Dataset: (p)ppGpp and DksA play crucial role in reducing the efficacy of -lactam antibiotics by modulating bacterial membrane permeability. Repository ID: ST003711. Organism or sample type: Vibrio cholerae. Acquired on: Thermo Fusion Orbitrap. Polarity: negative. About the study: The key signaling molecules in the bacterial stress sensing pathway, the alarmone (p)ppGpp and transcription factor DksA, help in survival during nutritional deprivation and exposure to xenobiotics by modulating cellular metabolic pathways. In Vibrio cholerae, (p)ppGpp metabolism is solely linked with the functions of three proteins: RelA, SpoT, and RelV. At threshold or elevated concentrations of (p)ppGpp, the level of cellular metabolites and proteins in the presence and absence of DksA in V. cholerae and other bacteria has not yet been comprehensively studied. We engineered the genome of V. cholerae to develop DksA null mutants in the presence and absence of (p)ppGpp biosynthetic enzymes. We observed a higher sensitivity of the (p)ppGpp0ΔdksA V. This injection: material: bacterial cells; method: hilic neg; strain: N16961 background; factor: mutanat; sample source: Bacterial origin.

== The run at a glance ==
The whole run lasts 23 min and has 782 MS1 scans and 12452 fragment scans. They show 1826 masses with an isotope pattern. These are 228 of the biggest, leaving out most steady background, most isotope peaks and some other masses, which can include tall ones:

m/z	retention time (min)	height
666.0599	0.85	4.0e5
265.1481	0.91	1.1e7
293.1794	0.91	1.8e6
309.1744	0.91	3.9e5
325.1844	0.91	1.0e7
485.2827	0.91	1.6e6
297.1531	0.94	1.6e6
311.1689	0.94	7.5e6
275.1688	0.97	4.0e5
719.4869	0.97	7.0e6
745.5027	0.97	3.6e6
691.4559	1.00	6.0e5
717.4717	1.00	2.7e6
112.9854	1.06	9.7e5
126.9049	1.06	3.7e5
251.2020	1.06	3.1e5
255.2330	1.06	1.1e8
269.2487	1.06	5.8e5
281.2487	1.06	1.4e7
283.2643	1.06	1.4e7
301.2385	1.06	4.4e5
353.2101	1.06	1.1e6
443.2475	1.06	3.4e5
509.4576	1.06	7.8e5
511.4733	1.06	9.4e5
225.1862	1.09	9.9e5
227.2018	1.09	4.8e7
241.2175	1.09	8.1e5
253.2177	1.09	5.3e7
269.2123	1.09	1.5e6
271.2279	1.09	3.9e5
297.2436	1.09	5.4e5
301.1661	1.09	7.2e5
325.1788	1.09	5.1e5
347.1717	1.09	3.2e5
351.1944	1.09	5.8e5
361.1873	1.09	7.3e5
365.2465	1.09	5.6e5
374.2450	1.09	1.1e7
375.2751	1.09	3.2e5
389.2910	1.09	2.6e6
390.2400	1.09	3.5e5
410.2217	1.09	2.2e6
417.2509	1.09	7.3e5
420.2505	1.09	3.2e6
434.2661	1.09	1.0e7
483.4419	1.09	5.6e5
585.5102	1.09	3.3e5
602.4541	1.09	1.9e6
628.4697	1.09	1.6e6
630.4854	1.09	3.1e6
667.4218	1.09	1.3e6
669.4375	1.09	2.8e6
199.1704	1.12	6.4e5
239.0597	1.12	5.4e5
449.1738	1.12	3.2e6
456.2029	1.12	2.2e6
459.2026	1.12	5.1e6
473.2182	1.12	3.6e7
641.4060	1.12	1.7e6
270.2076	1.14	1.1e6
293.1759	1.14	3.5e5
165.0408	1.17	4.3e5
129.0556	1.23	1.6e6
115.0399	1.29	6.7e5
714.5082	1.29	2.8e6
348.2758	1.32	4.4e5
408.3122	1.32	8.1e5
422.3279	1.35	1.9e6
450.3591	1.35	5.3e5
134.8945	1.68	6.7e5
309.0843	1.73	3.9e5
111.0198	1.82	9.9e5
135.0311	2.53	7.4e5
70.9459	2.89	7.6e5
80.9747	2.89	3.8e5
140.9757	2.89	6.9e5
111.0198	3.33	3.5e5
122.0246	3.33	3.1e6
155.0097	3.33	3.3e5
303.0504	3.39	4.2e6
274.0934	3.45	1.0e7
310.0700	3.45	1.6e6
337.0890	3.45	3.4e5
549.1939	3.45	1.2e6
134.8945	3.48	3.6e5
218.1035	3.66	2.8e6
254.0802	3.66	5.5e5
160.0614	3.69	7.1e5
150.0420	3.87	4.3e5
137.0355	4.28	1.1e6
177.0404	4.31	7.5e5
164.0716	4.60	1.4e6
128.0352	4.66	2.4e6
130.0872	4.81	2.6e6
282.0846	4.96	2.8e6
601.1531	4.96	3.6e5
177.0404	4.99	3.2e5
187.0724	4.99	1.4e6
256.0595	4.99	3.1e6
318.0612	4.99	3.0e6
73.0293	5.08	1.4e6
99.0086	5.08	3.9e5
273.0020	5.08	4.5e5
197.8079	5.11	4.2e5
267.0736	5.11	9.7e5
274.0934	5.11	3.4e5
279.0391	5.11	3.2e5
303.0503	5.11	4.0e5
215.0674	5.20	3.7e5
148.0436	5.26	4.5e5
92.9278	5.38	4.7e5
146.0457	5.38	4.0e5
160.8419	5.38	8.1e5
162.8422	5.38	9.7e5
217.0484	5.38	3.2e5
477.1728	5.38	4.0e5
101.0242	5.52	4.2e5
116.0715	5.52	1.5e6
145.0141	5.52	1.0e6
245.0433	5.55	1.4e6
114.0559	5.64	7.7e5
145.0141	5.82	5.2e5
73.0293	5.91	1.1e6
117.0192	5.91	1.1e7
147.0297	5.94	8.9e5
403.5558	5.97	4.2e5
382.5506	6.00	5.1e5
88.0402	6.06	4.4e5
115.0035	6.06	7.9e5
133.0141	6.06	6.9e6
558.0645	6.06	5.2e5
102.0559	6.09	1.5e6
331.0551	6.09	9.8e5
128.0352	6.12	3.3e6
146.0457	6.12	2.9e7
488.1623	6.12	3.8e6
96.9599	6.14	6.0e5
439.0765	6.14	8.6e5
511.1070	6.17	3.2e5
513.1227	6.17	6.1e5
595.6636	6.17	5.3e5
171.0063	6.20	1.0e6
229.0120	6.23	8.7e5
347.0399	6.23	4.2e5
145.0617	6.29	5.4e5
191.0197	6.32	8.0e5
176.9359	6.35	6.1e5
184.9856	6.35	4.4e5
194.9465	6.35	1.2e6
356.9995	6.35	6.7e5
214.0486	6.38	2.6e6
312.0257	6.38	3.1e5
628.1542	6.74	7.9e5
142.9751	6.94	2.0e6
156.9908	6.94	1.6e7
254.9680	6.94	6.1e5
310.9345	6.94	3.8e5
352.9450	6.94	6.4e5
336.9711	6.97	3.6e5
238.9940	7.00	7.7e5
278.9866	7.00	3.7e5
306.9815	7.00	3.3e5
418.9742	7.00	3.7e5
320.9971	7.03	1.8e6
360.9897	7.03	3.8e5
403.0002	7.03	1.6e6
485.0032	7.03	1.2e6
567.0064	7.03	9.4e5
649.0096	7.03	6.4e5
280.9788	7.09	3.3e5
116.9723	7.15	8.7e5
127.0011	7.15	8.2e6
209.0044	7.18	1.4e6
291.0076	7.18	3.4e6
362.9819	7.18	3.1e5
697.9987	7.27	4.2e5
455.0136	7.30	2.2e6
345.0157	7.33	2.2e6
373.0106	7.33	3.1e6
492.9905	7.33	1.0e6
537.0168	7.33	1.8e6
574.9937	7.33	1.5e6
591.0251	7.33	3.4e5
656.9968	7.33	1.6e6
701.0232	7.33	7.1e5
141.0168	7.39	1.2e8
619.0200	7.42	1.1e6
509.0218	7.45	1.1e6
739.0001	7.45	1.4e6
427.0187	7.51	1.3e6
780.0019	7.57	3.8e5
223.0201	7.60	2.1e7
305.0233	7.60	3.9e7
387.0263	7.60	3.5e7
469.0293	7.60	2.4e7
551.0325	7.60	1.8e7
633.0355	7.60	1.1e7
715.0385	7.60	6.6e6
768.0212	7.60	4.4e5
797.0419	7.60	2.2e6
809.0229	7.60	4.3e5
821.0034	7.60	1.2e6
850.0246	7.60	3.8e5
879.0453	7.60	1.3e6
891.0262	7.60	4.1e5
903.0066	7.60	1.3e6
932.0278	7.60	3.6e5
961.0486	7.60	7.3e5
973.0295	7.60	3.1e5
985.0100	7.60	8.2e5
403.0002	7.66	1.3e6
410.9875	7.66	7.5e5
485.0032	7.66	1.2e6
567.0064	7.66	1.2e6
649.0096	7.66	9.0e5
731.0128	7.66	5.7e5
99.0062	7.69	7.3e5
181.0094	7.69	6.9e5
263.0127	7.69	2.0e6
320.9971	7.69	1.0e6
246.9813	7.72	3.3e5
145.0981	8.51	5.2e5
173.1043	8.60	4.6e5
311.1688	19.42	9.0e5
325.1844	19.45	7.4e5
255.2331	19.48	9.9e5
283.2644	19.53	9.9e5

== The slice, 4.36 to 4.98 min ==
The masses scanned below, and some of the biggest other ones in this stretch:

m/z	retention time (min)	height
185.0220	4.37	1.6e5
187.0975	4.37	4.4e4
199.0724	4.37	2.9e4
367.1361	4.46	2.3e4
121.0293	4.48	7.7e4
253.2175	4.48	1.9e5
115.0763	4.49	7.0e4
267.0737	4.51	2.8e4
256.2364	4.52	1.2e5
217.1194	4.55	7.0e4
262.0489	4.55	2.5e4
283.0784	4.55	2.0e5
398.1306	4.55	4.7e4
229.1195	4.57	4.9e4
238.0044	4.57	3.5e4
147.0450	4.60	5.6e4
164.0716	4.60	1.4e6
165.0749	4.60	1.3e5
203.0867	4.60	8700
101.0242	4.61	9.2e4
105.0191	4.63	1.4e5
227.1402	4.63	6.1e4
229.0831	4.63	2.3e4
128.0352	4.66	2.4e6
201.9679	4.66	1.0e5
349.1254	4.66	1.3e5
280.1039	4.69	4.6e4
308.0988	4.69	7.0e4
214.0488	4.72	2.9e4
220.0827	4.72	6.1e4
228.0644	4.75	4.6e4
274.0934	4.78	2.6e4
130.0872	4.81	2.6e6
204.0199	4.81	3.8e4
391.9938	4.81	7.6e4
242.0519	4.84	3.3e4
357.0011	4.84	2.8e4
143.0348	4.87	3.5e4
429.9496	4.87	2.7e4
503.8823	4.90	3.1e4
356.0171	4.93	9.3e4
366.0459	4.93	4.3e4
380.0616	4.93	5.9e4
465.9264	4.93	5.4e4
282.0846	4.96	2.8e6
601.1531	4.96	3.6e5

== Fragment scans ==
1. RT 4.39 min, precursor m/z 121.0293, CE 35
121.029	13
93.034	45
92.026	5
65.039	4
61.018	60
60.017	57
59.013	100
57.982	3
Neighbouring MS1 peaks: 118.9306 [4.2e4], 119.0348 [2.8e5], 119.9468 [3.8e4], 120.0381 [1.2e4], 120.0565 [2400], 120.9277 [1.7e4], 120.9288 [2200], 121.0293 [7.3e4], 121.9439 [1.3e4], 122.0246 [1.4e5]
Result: Ion C7H5O2-, likely [M-H]- of C7H6O2; structure open.

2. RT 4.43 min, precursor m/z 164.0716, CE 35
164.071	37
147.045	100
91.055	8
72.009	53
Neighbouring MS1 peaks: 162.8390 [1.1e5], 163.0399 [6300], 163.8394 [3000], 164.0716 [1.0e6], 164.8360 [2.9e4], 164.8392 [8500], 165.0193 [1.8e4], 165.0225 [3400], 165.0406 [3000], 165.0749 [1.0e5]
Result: Best structure, with high confidence: Phenylalanine, NC(Cc1ccccc1)C(=O)O (C9H11NO2, [M-H]-). Estimated probability 0.97. Class: Carboxylic acids and derivatives.
Candidates for C9H11NO2 [M-H]-, with the chance of each:
Phenylalanine, NC(Cc1ccccc1)C(=O)O, p=0.97
not listed, p=0.03
Peaks:
164.071: C9H10NO2- precursor
147.045: C9H7O2-
91.055: C7H7-
72.009: C2H2NO2-

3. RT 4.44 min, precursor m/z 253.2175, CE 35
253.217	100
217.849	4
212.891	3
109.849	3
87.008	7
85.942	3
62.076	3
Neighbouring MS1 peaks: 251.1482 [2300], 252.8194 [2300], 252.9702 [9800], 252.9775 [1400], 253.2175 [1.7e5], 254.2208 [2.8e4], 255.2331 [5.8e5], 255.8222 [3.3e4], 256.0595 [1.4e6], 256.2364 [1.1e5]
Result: Ion formula probably C16H29O2-.

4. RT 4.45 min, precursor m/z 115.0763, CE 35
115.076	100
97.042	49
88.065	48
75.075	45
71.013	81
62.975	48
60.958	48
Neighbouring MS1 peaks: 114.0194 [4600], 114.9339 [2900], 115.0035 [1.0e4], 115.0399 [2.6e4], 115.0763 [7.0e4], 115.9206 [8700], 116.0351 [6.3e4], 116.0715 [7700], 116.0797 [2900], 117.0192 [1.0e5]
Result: Ion formula C6H11O2-; adduct and structure open. This scan alone may not settle the call. Some main peaks are unassigned, so the spectrum may be mixed.

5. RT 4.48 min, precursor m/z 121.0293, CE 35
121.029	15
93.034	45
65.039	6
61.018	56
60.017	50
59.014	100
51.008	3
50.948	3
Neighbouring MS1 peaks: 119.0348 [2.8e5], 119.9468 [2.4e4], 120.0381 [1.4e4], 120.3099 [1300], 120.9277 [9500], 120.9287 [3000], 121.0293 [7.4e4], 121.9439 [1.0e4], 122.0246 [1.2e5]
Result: Ion C7H5O2-, likely [M-H]- of C7H6O2; structure open.

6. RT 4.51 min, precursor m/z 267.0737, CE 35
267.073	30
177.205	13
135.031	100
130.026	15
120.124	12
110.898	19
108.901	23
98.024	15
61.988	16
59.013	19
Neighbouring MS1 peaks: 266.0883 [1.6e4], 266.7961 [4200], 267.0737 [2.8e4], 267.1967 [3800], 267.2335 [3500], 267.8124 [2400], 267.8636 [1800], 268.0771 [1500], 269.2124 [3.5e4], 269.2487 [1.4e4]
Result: Ion formula C10H11N4O5-; adduct and structure open. Estimated probability 0.99.
Peaks:
267.073: C10H11N4O5- precursor
135.031: C5H3N4O-
130.026: C3H4N3O3-
98.024: C4H4NO2-
59.013: C2H3O2-

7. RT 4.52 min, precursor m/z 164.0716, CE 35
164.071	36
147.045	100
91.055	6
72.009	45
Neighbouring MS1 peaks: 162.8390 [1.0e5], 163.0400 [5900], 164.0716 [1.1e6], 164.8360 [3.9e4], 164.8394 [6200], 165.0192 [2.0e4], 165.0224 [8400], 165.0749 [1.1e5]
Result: Best structure, with high confidence: Phenylalanine, NC(Cc1ccccc1)C(=O)O (C9H11NO2, [M-H]-). Estimated probability 0.97.
Candidates for C9H11NO2 [M-H]-, with the chance of each:
Phenylalanine, NC(Cc1ccccc1)C(=O)O, p=0.97
not listed, p=0.03
Peaks:
164.071: C9H10NO2- precursor
147.045: C9H7O2-
91.055: C7H7-
72.009: C2H2NO2-

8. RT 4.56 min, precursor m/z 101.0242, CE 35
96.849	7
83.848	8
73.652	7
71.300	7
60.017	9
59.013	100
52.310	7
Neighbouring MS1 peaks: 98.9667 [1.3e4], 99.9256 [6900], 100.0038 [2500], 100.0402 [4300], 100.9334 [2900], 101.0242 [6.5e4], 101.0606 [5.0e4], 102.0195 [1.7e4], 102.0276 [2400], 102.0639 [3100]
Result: Ion formula C4H5O3-; adduct and structure open. Estimated probability 0.97.
Peaks:
59.013: C2H3O2-

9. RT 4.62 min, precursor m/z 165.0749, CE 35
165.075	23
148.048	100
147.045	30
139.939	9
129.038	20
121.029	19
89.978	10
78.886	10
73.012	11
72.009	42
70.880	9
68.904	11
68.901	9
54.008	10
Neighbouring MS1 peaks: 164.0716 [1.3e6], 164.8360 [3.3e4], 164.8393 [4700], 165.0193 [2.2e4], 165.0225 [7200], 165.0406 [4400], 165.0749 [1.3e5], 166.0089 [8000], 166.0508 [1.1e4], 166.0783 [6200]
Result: Ion formula C9H10NO2-; adduct and structure open. What was isolated is the M+1 isotope of that ion.

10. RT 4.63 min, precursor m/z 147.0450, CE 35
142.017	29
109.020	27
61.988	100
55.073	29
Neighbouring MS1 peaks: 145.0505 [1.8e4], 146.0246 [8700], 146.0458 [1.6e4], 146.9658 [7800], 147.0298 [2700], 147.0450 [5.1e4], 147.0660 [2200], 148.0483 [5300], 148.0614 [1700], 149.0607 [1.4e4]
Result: This mass peaks at the same time as that of scan 2, whose fragments include this mass, so it may be a piece formed before the scan. Without that clue: Ion formula probably C9H7O2-. This scan alone may not settle the call. Some main peaks are unassigned, so the spectrum may be mixed.

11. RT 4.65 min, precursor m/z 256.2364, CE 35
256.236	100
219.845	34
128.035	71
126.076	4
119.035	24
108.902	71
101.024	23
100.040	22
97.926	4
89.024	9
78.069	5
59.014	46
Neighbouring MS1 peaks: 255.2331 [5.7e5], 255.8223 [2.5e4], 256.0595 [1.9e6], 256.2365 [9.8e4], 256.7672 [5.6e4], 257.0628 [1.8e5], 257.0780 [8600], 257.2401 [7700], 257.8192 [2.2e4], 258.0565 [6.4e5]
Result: Ion formula probably C16H31O2-. What was isolated is the M+1 isotope of that ion. The spectrum may be mixed.

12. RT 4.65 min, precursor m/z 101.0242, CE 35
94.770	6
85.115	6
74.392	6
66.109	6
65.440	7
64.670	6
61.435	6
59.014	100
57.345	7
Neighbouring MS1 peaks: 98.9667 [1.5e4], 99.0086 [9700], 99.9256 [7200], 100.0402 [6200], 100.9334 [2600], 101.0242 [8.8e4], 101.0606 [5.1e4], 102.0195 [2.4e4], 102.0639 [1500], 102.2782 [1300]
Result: Ion formula C4H5O3-; adduct and structure open. This scan alone may not settle the call. Estimated probability 0.98.
Peaks:
59.014: C2H3O2-

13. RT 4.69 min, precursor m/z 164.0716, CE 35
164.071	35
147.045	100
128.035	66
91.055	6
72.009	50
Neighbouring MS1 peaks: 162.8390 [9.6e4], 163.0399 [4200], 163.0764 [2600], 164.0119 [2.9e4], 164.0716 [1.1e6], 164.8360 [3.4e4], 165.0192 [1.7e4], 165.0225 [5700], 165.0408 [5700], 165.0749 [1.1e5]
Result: Best structure, with high confidence: Phenylalanine, NC(Cc1ccccc1)C(=O)O (C9H11NO2, [M-H]-). Estimated probability 0.94.
Candidates for C9H11NO2 [M-H]-, with the chance of each:
Phenylalanine, NC(Cc1ccccc1)C(=O)O, p=0.94
not listed, p=0.06
Peaks:
164.071: C9H10NO2- precursor
147.045: C9H7O2-
91.055: C7H7-
72.009: C2H2NO2-

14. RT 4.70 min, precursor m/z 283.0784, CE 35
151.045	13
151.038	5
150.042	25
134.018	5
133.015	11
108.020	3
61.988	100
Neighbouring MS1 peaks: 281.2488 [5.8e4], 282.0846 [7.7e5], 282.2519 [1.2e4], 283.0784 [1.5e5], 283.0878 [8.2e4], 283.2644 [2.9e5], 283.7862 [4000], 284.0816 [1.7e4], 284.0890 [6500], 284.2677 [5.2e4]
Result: Formula candidates: C8H15N2O9- 0.35. The spectrum may be mixed.

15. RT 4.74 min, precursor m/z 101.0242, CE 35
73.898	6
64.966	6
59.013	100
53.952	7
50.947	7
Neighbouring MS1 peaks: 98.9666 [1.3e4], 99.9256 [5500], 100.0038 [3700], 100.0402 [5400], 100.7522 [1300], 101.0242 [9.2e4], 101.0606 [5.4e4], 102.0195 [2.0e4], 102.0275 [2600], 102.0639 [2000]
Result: Ion formula probably C4H5O3-. Estimated probability 0.56.
Peaks:
59.013: C2H3O2-

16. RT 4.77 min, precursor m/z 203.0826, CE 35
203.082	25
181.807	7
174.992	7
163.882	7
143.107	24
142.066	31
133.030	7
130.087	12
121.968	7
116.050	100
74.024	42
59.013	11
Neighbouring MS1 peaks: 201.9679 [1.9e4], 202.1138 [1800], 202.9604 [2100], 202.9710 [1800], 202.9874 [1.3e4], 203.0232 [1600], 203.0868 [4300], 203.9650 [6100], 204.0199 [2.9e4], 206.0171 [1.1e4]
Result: Tentatively Tryptophan, NC(Cc1c[nH]c2ccccc12)C(=O)O (C11H12N2O2, [M-H]-). Estimated probability 0.55. Class: Indoles and derivatives.
Candidates for C11H12N2O2 [M-H]-, with the chance of each:
Tryptophan, NC(Cc1c[nH]c2ccccc12)C(=O)O, p=0.55
not listed, p=0.45
Peaks:
203.082: C11H11N2O2- precursor
142.066: C10H8N-
133.030: C8H5O2-
116.050: C8H6N-
74.024: C2H4NO2-
59.013: C2H3O2-

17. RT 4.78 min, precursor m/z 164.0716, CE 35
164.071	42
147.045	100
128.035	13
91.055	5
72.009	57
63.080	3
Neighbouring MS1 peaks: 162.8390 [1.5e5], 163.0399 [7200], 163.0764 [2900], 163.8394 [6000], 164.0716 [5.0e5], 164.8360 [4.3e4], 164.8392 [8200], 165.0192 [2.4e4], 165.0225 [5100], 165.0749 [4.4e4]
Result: Best structure, with high confidence: Phenylalanine, NC(Cc1ccccc1)C(=O)O (C9H11NO2, [M-H]-). Estimated probability 0.94.
Candidates for C9H11NO2 [M-H]-, with the chance of each:
Phenylalanine, NC(Cc1ccccc1)C(=O)O, p=0.94
not listed, p=0.06
Peaks:
164.071: C9H10NO2- precursor
147.045: C9H7O2-
91.055: C7H7-
72.009: C2H2NO2-

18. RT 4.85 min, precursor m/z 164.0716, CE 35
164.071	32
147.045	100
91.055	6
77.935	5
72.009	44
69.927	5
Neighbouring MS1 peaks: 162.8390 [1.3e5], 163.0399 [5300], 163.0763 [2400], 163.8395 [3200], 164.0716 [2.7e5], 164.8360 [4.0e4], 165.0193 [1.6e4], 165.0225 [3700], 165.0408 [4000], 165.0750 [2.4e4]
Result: Best structure, with high confidence: Phenylalanine, NC(Cc1ccccc1)C(=O)O (C9H11NO2, [M-H]-). Estimated probability 0.97.
Candidates for C9H11NO2 [M-H]-, with the chance of each:
Phenylalanine, NC(Cc1ccccc1)C(=O)O, p=0.97
not listed, p=0.03
Peaks:
164.071: C9H10NO2- precursor
147.045: C9H7O2-
91.055: C7H7-
72.009: C2H2NO2-

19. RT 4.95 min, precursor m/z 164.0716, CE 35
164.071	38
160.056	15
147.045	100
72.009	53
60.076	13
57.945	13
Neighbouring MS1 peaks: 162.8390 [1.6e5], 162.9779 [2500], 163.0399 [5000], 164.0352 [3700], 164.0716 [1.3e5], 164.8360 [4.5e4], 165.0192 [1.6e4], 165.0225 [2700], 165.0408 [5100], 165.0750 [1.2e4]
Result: Ion C9H10NO2-, likely [M-H]- of C9H11NO2; structure open. Estimated probability 0.97.
Candidates for C9H11NO2 [M-H]-, with the chance of each:
Phenylalanine, NC(Cc1ccccc1)C(=O)O, p=0.32
not listed, p=0.68
Peaks:
164.071: C9H10NO2- precursor
147.045: C9H7O2-
72.009: C2H2NO2-

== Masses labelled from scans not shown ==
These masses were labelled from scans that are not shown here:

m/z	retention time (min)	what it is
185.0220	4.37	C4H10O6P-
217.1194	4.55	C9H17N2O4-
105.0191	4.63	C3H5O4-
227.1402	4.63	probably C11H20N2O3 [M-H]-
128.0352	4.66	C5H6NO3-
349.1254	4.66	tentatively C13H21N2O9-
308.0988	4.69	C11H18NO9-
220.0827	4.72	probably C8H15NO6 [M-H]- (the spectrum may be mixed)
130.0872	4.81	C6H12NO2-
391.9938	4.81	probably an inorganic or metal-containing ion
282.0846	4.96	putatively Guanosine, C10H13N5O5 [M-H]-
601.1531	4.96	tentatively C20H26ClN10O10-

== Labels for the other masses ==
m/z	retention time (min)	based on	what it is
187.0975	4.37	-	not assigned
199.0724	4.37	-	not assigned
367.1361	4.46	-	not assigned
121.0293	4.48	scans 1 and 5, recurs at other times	probably C7H6O2 [M-H]- (perhaps background, or a peak's tail)
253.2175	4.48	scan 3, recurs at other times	tentatively C16H29O2- (perhaps background, or a peak's tail)
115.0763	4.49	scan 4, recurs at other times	probably C6H11O2- (the spectrum may be mixed) (perhaps background, or a peak's tail)
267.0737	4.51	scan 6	C10H11N4O5-
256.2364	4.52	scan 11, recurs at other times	perhaps an isotope peak of C16H31O2- (perhaps background, or a peak's tail)
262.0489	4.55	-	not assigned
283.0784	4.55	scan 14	not assigned
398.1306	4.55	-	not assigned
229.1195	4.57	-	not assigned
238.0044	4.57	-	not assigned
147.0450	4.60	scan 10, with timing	C9H7O2-, probably an in-source fragment of the molecule that gives 164.0716 (Phenylalanine)
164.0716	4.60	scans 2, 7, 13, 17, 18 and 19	Phenylalanine, C9H11NO2 [M-H]-
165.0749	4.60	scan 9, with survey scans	probably an isotope peak of 164.0716
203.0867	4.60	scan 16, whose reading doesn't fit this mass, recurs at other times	not assigned (perhaps background, or a peak's tail)
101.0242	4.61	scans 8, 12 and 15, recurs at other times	C4H5O3- (perhaps background, or a peak's tail)
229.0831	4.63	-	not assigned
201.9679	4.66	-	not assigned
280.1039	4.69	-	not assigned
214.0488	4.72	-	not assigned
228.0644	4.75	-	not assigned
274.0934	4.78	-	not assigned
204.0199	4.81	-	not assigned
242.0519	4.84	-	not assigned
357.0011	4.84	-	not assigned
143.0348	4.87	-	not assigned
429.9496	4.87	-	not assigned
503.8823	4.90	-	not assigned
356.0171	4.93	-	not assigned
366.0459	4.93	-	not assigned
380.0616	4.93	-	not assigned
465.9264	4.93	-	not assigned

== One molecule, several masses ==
- At 4.60 min, 2 masses probably come from one molecule, Phenylalanine (C9H11NO2): 164.0716 [M-H]- and 147.0450 fragment.